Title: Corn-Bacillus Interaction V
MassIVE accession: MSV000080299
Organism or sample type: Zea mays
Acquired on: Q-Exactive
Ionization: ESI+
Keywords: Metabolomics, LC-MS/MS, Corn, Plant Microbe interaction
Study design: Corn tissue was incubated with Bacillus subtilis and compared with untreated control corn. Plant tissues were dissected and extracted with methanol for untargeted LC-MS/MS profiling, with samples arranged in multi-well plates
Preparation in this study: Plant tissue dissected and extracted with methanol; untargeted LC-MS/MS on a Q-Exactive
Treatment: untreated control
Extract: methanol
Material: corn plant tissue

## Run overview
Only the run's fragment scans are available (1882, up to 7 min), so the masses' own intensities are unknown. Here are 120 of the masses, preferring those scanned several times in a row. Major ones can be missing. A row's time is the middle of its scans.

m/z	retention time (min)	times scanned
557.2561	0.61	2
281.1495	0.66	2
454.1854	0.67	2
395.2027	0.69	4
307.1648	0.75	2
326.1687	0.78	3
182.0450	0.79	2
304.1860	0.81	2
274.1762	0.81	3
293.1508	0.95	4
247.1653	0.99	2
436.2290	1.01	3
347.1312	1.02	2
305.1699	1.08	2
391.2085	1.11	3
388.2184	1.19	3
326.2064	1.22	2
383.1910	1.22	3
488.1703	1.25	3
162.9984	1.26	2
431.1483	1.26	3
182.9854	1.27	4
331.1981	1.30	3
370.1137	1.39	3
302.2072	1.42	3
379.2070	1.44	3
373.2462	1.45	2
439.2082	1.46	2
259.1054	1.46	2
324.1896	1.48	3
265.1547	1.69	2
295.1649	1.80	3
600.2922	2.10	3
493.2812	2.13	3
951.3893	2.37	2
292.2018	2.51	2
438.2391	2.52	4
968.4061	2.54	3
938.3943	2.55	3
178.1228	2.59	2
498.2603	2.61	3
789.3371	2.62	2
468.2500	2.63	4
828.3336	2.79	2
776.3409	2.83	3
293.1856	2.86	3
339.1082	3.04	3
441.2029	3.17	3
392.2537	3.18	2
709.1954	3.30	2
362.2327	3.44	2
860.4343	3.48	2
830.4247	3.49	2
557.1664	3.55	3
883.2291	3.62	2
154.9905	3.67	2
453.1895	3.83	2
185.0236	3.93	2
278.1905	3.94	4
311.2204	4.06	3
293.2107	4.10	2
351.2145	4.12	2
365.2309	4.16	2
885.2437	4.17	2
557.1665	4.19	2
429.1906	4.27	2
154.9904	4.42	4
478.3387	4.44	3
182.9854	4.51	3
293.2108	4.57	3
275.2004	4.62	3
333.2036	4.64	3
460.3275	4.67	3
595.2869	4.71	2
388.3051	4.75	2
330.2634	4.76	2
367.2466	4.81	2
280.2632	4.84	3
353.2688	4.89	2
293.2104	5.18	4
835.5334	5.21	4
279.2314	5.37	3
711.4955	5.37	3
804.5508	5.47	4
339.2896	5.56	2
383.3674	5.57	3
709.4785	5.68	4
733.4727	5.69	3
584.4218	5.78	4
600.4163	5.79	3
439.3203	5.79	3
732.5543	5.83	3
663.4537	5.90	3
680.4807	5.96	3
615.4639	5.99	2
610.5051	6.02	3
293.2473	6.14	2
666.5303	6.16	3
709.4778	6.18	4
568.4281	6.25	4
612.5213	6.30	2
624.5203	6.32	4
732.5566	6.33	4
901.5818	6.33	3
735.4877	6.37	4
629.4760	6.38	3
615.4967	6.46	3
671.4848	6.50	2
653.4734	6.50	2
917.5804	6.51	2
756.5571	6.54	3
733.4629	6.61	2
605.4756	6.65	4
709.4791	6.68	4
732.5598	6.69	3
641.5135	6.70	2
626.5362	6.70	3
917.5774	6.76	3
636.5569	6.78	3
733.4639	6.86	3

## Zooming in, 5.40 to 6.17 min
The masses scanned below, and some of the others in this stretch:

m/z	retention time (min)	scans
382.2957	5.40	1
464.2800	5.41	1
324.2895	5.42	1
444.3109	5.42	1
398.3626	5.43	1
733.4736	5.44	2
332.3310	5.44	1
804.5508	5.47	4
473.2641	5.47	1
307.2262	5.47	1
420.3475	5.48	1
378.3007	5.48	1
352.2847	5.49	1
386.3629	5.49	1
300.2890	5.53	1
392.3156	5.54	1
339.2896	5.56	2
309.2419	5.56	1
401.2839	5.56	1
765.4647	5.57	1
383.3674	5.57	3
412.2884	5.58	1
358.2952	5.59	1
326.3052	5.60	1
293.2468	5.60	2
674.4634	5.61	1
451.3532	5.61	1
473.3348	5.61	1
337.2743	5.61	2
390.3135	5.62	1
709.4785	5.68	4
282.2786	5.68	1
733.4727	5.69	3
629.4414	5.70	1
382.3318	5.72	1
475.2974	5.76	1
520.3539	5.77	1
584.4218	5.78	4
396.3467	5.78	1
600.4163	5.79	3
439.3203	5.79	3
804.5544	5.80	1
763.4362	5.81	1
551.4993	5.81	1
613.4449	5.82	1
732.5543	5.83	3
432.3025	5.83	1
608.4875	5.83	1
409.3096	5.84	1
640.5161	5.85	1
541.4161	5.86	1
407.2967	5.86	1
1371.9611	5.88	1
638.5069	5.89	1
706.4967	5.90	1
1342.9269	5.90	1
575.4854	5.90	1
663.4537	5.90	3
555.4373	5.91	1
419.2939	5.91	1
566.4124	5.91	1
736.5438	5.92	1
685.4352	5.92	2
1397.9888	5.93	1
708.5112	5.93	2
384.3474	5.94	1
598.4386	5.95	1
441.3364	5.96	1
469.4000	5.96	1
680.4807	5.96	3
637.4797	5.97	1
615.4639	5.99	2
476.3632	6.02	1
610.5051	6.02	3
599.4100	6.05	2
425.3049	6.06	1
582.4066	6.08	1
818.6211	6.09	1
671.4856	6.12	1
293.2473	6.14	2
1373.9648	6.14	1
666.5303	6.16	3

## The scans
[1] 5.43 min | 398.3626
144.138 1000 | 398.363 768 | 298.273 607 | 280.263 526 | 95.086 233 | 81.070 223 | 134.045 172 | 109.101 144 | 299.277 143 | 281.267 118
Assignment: Probably Cer 24:1;O2, C24H47NO3, as [M+H]+. (p = 0.78).
Annotated peaks:
- m/z 81.070 C6H9+
- m/z 95.086 C7H11+
- m/z 109.101 C8H13+
- m/z 144.138 C8H18NO+
- m/z 280.263 C18H34NO+
- m/z 298.273 C18H36NO2+
- m/z 398.363 C24H48NO3+ precursor

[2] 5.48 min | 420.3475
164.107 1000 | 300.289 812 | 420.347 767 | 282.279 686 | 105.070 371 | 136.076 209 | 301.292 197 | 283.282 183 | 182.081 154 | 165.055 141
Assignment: Comes out with scan 1, and the two masses fit one molecule, C24H47NO3, as [M+H]+ there and [M+Na]+ here. Without that clue: Likely formula C26H45NO3 ([M+H]+, ion C26H46NO3+). (p = 0.74).
Annotated peaks:
- m/z 105.070 C8H9+
- m/z 136.076 C8H10NO+
- m/z 164.107 C10H14NO+
- m/z 165.055 C9H9O3+
- m/z 182.081 C9H12NO3+
- m/z 282.279 C18H36NO+
- m/z 300.289 C18H38NO2+
- m/z 420.347 C26H46NO3+ precursor

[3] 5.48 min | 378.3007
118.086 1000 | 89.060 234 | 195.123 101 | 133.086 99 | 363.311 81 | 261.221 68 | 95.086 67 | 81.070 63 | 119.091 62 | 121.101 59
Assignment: Composition C23H40NO3+; not identified further. (p = 1.00).
Annotated peaks:
- m/z 81.070 C6H9+
- m/z 95.086 C7H11+
- m/z 118.086 C5H12NO2+
- m/z 121.101 C9H13+
- m/z 261.221 C18H29O+

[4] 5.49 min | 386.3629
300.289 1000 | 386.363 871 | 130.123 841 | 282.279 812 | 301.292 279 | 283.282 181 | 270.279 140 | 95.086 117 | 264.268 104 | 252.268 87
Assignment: Likely formula C23H47NO3 ([M+H]+, ion C23H48NO3+). (p = 0.74).
Annotated peaks:
- m/z 95.086 C7H11+
- m/z 130.123 C7H16NO+
- m/z 252.268 C17H34N+
- m/z 270.279 C17H36NO+
- m/z 282.279 C18H36NO+
- m/z 300.289 C18H38NO2+ loss of C5H10O
- m/z 386.363 C23H48NO3+ precursor

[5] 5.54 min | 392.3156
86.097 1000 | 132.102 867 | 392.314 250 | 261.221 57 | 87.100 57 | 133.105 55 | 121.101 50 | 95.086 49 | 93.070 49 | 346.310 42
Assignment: Likely formula C24H41NO3 ([M+H]+, ion C24H42NO3+). (p = 0.99). Class: Carboxylic acids and derivatives.
Annotated peaks:
- m/z 86.097 C5H12N+
- m/z 93.070 C7H9+
- m/z 95.086 C7H11+
- m/z 121.101 C9H13+
- m/z 132.102 C6H14NO2+
- m/z 261.221 C18H29O+
- m/z 346.310 C23H40NO+ loss of CH2O2
- m/z 392.314 C24H42NO3+ precursor

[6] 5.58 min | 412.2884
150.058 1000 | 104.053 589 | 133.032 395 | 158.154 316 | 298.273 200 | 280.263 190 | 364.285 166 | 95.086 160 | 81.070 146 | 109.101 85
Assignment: Level 3: C23H41NO3S | [M+H]+ | FA 18:2 amide of methionine or isomer.
Annotated peaks:
- m/z 81.070 C6H9+
- m/z 95.086 C7H11+
- m/z 104.053 C4H10NS+
- m/z 109.101 C8H13+
- m/z 133.032 C5H9O2S+
- m/z 150.058 C5H12NO2S+
- m/z 364.285 C22H38NO3+ loss of CH4S

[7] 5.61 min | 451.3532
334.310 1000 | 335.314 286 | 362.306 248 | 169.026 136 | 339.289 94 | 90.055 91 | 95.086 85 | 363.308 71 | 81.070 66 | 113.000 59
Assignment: Likely formula C26H46N2O4 ([M+H]+, ion C26H47N2O4+). (p = 0.95). Class: Carboxylic acids and derivatives.
Annotated peaks:
- m/z 81.070 C6H9+
- m/z 90.055 C3H8NO2+
- m/z 95.086 C7H11+
- m/z 334.310 C22H40NO+
- m/z 339.289 C21H39O3+
- m/z 362.306 C23H40NO2+ loss of C3H7NO2

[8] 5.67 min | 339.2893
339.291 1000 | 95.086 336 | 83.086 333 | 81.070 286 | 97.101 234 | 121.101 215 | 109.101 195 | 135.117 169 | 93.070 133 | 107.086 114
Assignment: Composition C21H39O3+; not identified further. (p = 1.00). Class: Glycerolipids. Possibly formed in the source.
Annotated peaks:
- m/z 81.070 C6H9+
- m/z 83.086 C6H11+
- m/z 93.070 C7H9+
- m/z 95.086 C7H11+
- m/z 97.101 C7H13+
- m/z 107.086 C8H11+
- m/z 109.101 C8H13+
- m/z 121.101 C9H13+
- m/z 135.117 C10H15+
- m/z 339.291 C21H39O3+ precursor

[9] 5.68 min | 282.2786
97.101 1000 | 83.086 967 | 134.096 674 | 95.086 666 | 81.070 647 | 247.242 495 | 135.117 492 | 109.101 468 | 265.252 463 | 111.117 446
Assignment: Composition C18H36NO+; not identified further. (p = 1.00). Class: Fatty Acyls.
Annotated peaks:
- m/z 81.070 C6H9+
- m/z 83.086 C6H11+
- m/z 95.086 C7H11+
- m/z 97.101 C7H13+
- m/z 109.101 C8H13+
- m/z 111.117 C8H15+
- m/z 135.117 C10H15+
- m/z 247.242 C18H31+ loss of H2O + NH3
- m/z 265.252 C18H33O+ loss of NH3

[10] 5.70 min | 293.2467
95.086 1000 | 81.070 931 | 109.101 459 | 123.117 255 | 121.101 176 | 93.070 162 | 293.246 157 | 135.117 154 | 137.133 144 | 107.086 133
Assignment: Composition C19H33O2+; not identified further. (p = 1.00).
Annotated peaks:
- m/z 81.070 C6H9+
- m/z 93.070 C7H9+
- m/z 95.086 C7H11+
- m/z 107.086 C8H11+
- m/z 109.101 C8H13+
- m/z 121.101 C9H13+
- m/z 123.117 C9H15+
- m/z 135.117 C10H15+
- m/z 137.133 C10H17+
- m/z 293.246 C19H33O2+ precursor

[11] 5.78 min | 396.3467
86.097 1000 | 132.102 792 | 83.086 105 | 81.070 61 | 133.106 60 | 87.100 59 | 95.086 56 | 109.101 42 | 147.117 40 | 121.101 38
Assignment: Likely formula C24H45NO3 ([M+H]+, ion C24H46NO3+). (p = 0.95). Class: Carboxylic acids and derivatives.
Annotated peaks:
- m/z 81.070 C6H9+
- m/z 83.086 C6H11+
- m/z 86.097 C5H12N+
- m/z 95.086 C7H11+
- m/z 109.101 C8H13+
- m/z 132.102 C6H14NO2+
- m/z 147.117 C11H15+

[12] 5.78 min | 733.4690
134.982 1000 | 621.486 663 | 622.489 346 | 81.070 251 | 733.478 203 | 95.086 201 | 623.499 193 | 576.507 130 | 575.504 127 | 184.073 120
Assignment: Fragments with one fitting formula: 95.086 C7H11+, 81.070 C6H9+.

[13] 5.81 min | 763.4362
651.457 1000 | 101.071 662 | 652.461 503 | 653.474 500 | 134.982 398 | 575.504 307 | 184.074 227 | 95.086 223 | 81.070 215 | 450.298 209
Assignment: Fragments with one fitting formula: 101.071 C4H9N2O+, 95.086 C7H11+, 81.070 C6H9+.

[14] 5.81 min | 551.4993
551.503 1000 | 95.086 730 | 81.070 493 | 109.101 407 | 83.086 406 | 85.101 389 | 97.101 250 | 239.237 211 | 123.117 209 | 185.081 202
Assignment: Fragments with one fitting formula: 123.117 C9H15+, 109.101 C8H13+, 97.101 C7H13+, 95.086 C7H11+, 85.101 C6H13+, 83.086 C6H11+, 81.070 C6H9+.

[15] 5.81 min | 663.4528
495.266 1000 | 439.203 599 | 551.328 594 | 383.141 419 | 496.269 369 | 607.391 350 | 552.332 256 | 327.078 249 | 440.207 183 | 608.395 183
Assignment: [M+H]+, C42H63O4P, CC(C)(C)c1ccc(OP(=O)(Oc2ccc(C(C)(C)C)cc2C(C)(C)C)Oc2ccc(C(C)(C)C)cc2C(C)(C)C)c(C(C)(C)C)c1, Tris(2,4-di-tert-butylphenyl)phosphate [level 2] A positional isomer or stereoisomer could give the same spectrum.
Annotated peaks:
- m/z 327.078 C18H16O4P+
- m/z 383.141 C22H24O4P+
- m/z 439.203 C26H32O4P+
- m/z 495.266 C30H40O4P+
- m/z 551.328 C34H48O4P+
- m/z 607.391 C38H56O4P+ loss of C4H8

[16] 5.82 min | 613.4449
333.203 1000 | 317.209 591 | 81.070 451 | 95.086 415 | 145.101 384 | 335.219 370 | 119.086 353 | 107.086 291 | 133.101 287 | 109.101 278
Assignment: Best ion formula, uncertain: C36H62NaO6+. (p = 0.53).
Annotated peaks:
- m/z 81.070 C6H9+
- m/z 95.086 C7H11+
- m/z 107.086 C8H11+
- m/z 109.101 C8H13+
- m/z 119.086 C9H11+
- m/z 133.101 C10H13+
- m/z 145.101 C11H13+
- m/z 317.209 C18H30NaO3+
- m/z 333.203 C18H30NaO4+
- m/z 335.219 C18H32NaO4+
Structure candidates for C36H62O6 [M+Na]+, most likely first:
- CCCCC=CCCC=CCCCCCCCC(=O)OOOOC(=O)CCCCCCCC=CCCC=CCCCC, p=0.16
- none of these, p=0.84

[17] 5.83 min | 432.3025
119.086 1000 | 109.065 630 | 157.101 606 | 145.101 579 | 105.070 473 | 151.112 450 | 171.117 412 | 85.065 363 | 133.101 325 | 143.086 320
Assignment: Fragments with one fitting formula: 171.117 C13H15+, 157.101 C12H13+, 145.101 C11H13+, 143.086 C11H11+, 133.101 C10H13+, 119.086 C9H11+, 105.070 C8H9+. Ranked ion formulas (unconfirmed): C26H43NO2P+, score 0.09.

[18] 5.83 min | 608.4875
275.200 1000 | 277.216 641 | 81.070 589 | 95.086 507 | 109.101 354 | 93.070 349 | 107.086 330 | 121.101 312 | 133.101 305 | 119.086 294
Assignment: Best ion formula, uncertain: C36H66NO6+. (p = 0.56).
Annotated peaks:
- m/z 81.070 C6H9+
- m/z 93.070 C7H9+
- m/z 95.086 C7H11+
- m/z 107.086 C8H11+
- m/z 109.101 C8H13+
- m/z 119.086 C9H11+
- m/z 121.101 C9H13+
- m/z 133.101 C10H13+
- m/z 275.200 C18H27O2+
- m/z 277.216 C18H29O2+

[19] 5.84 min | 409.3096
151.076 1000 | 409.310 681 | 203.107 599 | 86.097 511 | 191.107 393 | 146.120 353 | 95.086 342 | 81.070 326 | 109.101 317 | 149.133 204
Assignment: Fragments with one fitting formula: 149.133 C11H17+, 109.101 C8H13+, 95.086 C7H11+, 86.097 C5H12N+, 81.070 C6H9+. Possible markers: 86.097 (leucine or isoleucine immonium).

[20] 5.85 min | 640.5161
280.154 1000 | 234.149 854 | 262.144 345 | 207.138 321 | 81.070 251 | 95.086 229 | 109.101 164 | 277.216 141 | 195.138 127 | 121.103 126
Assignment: Best ion formula, uncertain: C37H70NO7+. This ion alone may not settle the call. (p = 0.60).
Annotated peaks:
- m/z 81.070 C6H9+
- m/z 95.086 C7H11+
- m/z 109.101 C8H13+
- m/z 195.138 C12H19O2+
- m/z 207.138 C13H19O2+
- m/z 234.149 C14H20NO2+
- m/z 262.144 C15H20NO3+
- m/z 277.216 C18H29O2+
- m/z 280.154 C15H22NO4+

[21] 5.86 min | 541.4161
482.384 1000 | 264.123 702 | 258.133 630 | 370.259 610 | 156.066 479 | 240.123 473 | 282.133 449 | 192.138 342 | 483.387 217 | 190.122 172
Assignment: Not annotated.

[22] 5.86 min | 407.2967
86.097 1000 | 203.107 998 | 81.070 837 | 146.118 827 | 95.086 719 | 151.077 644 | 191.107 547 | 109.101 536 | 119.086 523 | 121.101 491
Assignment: Fragments with one fitting formula: 121.101 C9H13+, 119.086 C9H11+, 109.101 C8H13+, 95.086 C7H11+, 86.097 C5H12N+, 81.070 C6H9+. Possible markers: 86.097 (leucine or isoleucine immonium).

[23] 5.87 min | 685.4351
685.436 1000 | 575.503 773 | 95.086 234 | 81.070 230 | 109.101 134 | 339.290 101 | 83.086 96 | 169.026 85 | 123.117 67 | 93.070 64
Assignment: Appears at about the same time as scan 15, and together they fit one molecule, C42H63O4P, as [M+H]+ there and [M+Na]+ here. That would make the ion C42H63NaO4P+.

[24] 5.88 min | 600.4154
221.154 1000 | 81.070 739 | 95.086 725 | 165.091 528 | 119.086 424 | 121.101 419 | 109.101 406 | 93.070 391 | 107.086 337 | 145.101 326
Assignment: Best ion formula, uncertain: C40H55O4+. What was isolated is the M+1 isotope of that ion. (p = 0.75)

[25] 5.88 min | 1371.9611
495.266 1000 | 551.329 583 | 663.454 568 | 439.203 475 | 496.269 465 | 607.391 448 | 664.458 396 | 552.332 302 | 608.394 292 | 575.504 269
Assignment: Not annotated.

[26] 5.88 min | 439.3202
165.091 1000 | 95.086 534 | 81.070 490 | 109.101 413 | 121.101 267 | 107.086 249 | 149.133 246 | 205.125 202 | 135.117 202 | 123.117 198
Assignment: Composition C29H43O3+; not identified further. (p = 1.00). Class: Prenol lipids.
Annotated peaks:
- m/z 81.070 C6H9+
- m/z 95.086 C7H11+
- m/z 107.086 C8H11+
- m/z 109.101 C8H13+
- m/z 121.101 C9H13+
- m/z 123.117 C9H15+
- m/z 135.117 C10H15+
- m/z 149.133 C11H17+
- m/z 165.091 C10H13O2+
Structure candidates, most likely first:
- CC(=CCCC(C)=CCCC1(C)CCc2c(C)c(O)c(C)c(C)c2O1)CCC=C(CO)CO as [M+H-H2O]+, p=0.15
- CC(=CCCC(C)=CCCC1(C)CCc2c(C)c(O)c(C)c(C)c2O1)CCC=C1COC1 as [M+H]+, p=0.04
- CC(=CCCC(C)=CCCC(C)(O)CCc1c(C)c(O)c(C)c(C)c1O)CCC=C1COC1 as [M+H-H2O]+, p=0.04
- none of these, p=0.77

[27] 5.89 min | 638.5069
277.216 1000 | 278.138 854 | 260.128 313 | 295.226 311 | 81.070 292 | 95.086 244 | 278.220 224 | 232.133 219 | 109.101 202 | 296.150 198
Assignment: Fragments with one fitting formula: 109.101 C8H13+, 95.086 C7H11+, 81.070 C6H9+.

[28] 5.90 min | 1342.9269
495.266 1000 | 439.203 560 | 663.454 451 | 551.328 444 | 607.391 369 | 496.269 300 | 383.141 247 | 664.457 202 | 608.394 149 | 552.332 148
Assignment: Comes out with scan 15, and together they fit one molecule, C42H63O4P, as [M+H]+ there and [2M+NH4]+ here. The ion is then C84H130NO8P2+.

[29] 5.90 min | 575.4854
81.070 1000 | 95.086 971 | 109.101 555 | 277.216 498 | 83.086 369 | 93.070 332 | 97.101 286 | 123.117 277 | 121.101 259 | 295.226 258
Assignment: Fragments with one fitting formula: 123.117 C9H15+, 121.101 C9H13+, 109.101 C8H13+, 97.101 C7H13+, 95.086 C7H11+, 93.070 C7H9+, 83.086 C6H11+, 81.070 C6H9+. Ranked ion formulas (unconfirmed): C33H67O7+, score 0.40; C40H63O2+, score 0.11.

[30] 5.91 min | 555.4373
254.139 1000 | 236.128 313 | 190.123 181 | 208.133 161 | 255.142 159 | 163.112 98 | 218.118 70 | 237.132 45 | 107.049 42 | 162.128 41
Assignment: Best ion formula, uncertain: C31H59N2O6+. (p = 0.57).
Annotated peaks:
- m/z 107.049 C7H7O+
- m/z 162.128 C11H16N+
- m/z 163.112 C11H15O+
- m/z 190.123 C12H16NO+
- m/z 208.133 C12H18NO2+
- m/z 218.118 C13H16NO2+
- m/z 236.128 C13H18NO3+
- m/z 254.139 C13H20NO4+

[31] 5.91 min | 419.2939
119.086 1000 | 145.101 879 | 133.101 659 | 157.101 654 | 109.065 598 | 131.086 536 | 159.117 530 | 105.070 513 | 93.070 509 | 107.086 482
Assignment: Ranked ion formulas (unconfirmed): C29H39O2+, score 0.70. Under C29H39O2+: peaks explained: 159.117 C12H15+, 157.101 C12H13+, 145.101 C11H13+, 133.101 C10H13+, 131.086 C10H11+, 119.086 C9H11+, 109.065 C7H9O+, 107.086 C8H11+, 105.070 C8H9+, 93.070 C7H9+. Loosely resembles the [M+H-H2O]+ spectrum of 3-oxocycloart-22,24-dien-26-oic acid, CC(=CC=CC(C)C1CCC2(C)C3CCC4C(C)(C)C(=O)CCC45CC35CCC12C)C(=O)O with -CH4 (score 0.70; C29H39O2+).

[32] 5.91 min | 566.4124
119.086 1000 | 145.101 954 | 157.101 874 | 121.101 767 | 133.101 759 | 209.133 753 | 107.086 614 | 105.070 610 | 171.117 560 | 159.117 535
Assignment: Fragments with one fitting formula: 171.117 C13H15+, 159.117 C12H15+, 157.101 C12H13+, 145.101 C11H13+, 133.101 C10H13+, 121.101 C9H13+, 119.086 C9H11+, 107.086 C8H11+, 105.070 C8H9+.

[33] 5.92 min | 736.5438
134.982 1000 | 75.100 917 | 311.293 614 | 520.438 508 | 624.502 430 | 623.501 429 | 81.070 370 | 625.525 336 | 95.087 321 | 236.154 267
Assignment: Fragments with one fitting formula: 95.087 C7H11+, 81.070 C6H9+.

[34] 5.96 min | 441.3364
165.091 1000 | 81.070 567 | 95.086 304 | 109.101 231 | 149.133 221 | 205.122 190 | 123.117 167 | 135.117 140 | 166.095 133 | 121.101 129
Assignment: Likely formula C29H44O3 ([M+H]+, ion C29H45O3+). (p = 0.81). Class: Prenol lipids.
Annotated peaks:
- m/z 81.070 C6H9+
- m/z 95.086 C7H11+
- m/z 109.101 C8H13+
- m/z 121.101 C9H13+
- m/z 123.117 C9H15+
- m/z 135.117 C10H15+
- m/z 149.133 C11H17+
- m/z 165.091 C10H13O2+
- m/z 205.122 C13H17O2+
Structure candidates for C29H44O3 [M+H]+, most likely first:
- Vatiquinone, CC(C)=CCCC(C)=CCCC(C)=CCCC(C)(O)CCC1=C(C)C(=O)C(C)=C(C)C1=O, p=0.41
- 13'-hydroxy-alpha-tocotrienol, CC(=CCCC(C)=CCCC(C)=CCCC1(C)CCc2c(C)c(O)c(C)c(C)c2O1)CO, p=0.13
- CC(C)=CCCC(C)=CCCC(C)=CCCC1(C)CCc2c(CO)c(O)c(C)c(C)c2O1, p=0.06
- none of these, p=0.40

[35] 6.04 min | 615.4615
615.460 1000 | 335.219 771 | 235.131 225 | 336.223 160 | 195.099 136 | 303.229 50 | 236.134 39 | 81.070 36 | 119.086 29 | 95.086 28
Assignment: Likely formula C36H64O6 ([M+Na]+, ion C36H64NaO6+). (p = 0.92). Class: Fatty Acyls.
Annotated peaks:
- m/z 81.070 C6H9+
- m/z 195.099 C9H16NaO3+
- m/z 235.131 C12H20NaO3+
- m/z 303.229 C18H32NaO2+
- m/z 335.219 C18H32NaO4+
- m/z 615.460 C36H64NaO6+ precursor

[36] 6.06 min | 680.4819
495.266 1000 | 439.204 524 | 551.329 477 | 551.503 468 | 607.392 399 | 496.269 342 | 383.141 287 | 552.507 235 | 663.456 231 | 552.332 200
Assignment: This mass peaks at the same time as that of scan 15, and the two masses fit one molecule, C42H63O4P, as [M+H]+ there and [M+NH4]+ here. So this ion is probably C42H67NO4P+.
Annotated peaks:
- m/z 383.141 C22H24O4P+
- m/z 439.204 C26H32O4P+
- m/z 495.266 C30H40O4P+
- m/z 551.329 C34H48O4P+
- m/z 551.503 C38H65NO+•
- m/z 607.392 C38H56O4P+ loss of C4H11N
- m/z 663.456 C42H64O4P+ loss of NH3

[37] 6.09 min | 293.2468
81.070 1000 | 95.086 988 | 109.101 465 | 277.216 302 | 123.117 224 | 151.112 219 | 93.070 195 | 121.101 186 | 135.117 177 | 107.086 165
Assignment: Composition C19H33O2+; not identified further. (p = 1.00). Class: Fatty Acyls.
Annotated peaks:
- m/z 81.070 C6H9+
- m/z 93.070 C7H9+
- m/z 95.086 C7H11+
- m/z 107.086 C8H11+
- m/z 109.101 C8H13+
- m/z 121.101 C9H13+
- m/z 123.117 C9H15+
- m/z 135.117 C10H15+
- m/z 151.112 C10H15O+
- m/z 277.216 C18H29O2+ loss of CH4

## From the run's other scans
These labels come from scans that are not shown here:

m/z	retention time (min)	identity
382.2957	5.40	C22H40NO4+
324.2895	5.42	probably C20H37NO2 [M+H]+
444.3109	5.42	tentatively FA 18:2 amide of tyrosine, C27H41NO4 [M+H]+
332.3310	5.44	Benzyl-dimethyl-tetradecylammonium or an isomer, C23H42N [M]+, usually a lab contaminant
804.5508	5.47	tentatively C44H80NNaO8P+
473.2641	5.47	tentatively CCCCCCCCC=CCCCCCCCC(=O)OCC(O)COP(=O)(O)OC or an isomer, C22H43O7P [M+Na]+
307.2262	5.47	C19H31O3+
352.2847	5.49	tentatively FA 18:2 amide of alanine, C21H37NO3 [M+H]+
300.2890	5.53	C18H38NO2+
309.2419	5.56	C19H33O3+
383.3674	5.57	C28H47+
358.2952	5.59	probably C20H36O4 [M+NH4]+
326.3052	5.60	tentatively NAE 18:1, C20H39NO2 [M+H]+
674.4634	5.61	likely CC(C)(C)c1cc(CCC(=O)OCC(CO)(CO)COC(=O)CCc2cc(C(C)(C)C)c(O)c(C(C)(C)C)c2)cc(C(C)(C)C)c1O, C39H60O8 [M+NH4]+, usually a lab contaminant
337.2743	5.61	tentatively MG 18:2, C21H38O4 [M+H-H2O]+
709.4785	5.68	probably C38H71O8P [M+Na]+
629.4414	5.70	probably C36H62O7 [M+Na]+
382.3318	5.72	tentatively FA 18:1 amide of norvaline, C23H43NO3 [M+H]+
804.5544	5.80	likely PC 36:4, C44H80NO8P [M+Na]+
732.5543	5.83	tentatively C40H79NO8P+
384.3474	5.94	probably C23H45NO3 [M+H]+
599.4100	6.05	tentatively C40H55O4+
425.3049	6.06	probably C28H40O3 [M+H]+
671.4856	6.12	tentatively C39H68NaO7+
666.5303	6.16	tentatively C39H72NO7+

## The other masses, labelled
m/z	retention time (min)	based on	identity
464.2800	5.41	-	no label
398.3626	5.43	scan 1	likely Cer 24:1;O2, C24H47NO3 [M+H]+
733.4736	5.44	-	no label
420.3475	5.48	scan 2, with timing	probably C26H45NO3 [M+H]+, though it may just be [M+Na]+ of the molecule that gives 398.3626 (likely Cer 24:1;O2)
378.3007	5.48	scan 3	C23H40NO3+
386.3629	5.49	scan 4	probably C23H47NO3 [M+H]+
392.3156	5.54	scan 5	probably C24H41NO3 [M+H]+
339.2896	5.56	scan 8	C21H39O3+
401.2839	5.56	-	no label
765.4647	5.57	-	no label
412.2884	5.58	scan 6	tentatively FA 18:2 amide of methionine or an isomer, C23H41NO3S [M+H]+
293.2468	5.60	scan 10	C19H33O2+
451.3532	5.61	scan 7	probably C26H46N2O4 [M+H]+
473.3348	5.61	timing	probably [M+Na]+ of the molecule that gives 451.3532 (C26H46N2O4)
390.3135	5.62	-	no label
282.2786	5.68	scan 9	C18H36NO+
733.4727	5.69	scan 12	no label
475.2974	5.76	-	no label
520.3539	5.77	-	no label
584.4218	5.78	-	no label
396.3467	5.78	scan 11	probably C24H45NO3 [M+H]+
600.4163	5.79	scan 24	perhaps an isotope peak of C40H55O4+
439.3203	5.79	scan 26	C29H43O3+
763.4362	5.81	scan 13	no label
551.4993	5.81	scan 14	no label
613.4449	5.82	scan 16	tentatively C36H62NaO6+
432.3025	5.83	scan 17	no label
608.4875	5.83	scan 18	tentatively C36H66NO6+
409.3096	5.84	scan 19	no label
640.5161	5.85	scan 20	tentatively C37H70NO7+
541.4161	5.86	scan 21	no label
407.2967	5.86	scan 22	no label
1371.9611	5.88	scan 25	no label
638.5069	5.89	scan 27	no label
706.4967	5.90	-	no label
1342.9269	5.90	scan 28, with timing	probably [2M+NH4]+ of the molecule that gives 663.4537 (putatively Tris(2,4-di-tert-butylphenyl)phosphate), usually a lab contaminant
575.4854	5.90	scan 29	no label
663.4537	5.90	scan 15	putatively Tris(2,4-di-tert-butylphenyl)phosphate, C42H63O4P [M+H]+, usually a lab contaminant
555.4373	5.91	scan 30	tentatively C31H59N2O6+
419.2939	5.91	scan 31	no label
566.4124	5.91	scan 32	no label
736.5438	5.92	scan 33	no label
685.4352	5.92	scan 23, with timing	probably [M+Na]+ of the molecule that gives 663.4537 (putatively Tris(2,4-di-tert-butylphenyl)phosphate), usually a lab contaminant
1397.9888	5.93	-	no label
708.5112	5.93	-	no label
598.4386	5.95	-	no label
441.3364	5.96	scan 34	probably C29H44O3 [M+H]+
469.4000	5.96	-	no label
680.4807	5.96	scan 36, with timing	probably [M+NH4]+ of the molecule that gives 663.4537 (putatively Tris(2,4-di-tert-butylphenyl)phosphate), usually a lab contaminant
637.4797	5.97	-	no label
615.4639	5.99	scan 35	probably C36H64O6 [M+Na]+
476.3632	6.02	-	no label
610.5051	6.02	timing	probably [M+NH4]+ of the molecule that gives 615.4639 (C36H64O6)
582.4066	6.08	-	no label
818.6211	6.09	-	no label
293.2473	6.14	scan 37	C19H33O2+
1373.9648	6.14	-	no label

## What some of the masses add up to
- At 5.61 min, 2 masses probably come from one molecule, C26H46N2O4: 451.3532 [M+H]+ and 473.3348 [M+Na]+.
- At 5.90 min, 4 masses probably come from one molecule, putatively Tris(2,4-di-tert-butylphenyl)phosphate (C42H63O4P), usually a lab contaminant: 663.4537 [M+H]+, 685.4352 [M+Na]+, 680.4807 [M+NH4]+ and 1342.9269 [2M+NH4]+.
- At 5.99 min, 2 masses probably come from one molecule, C36H64O6: 615.4639 [M+Na]+ and 610.5051 [M+NH4]+.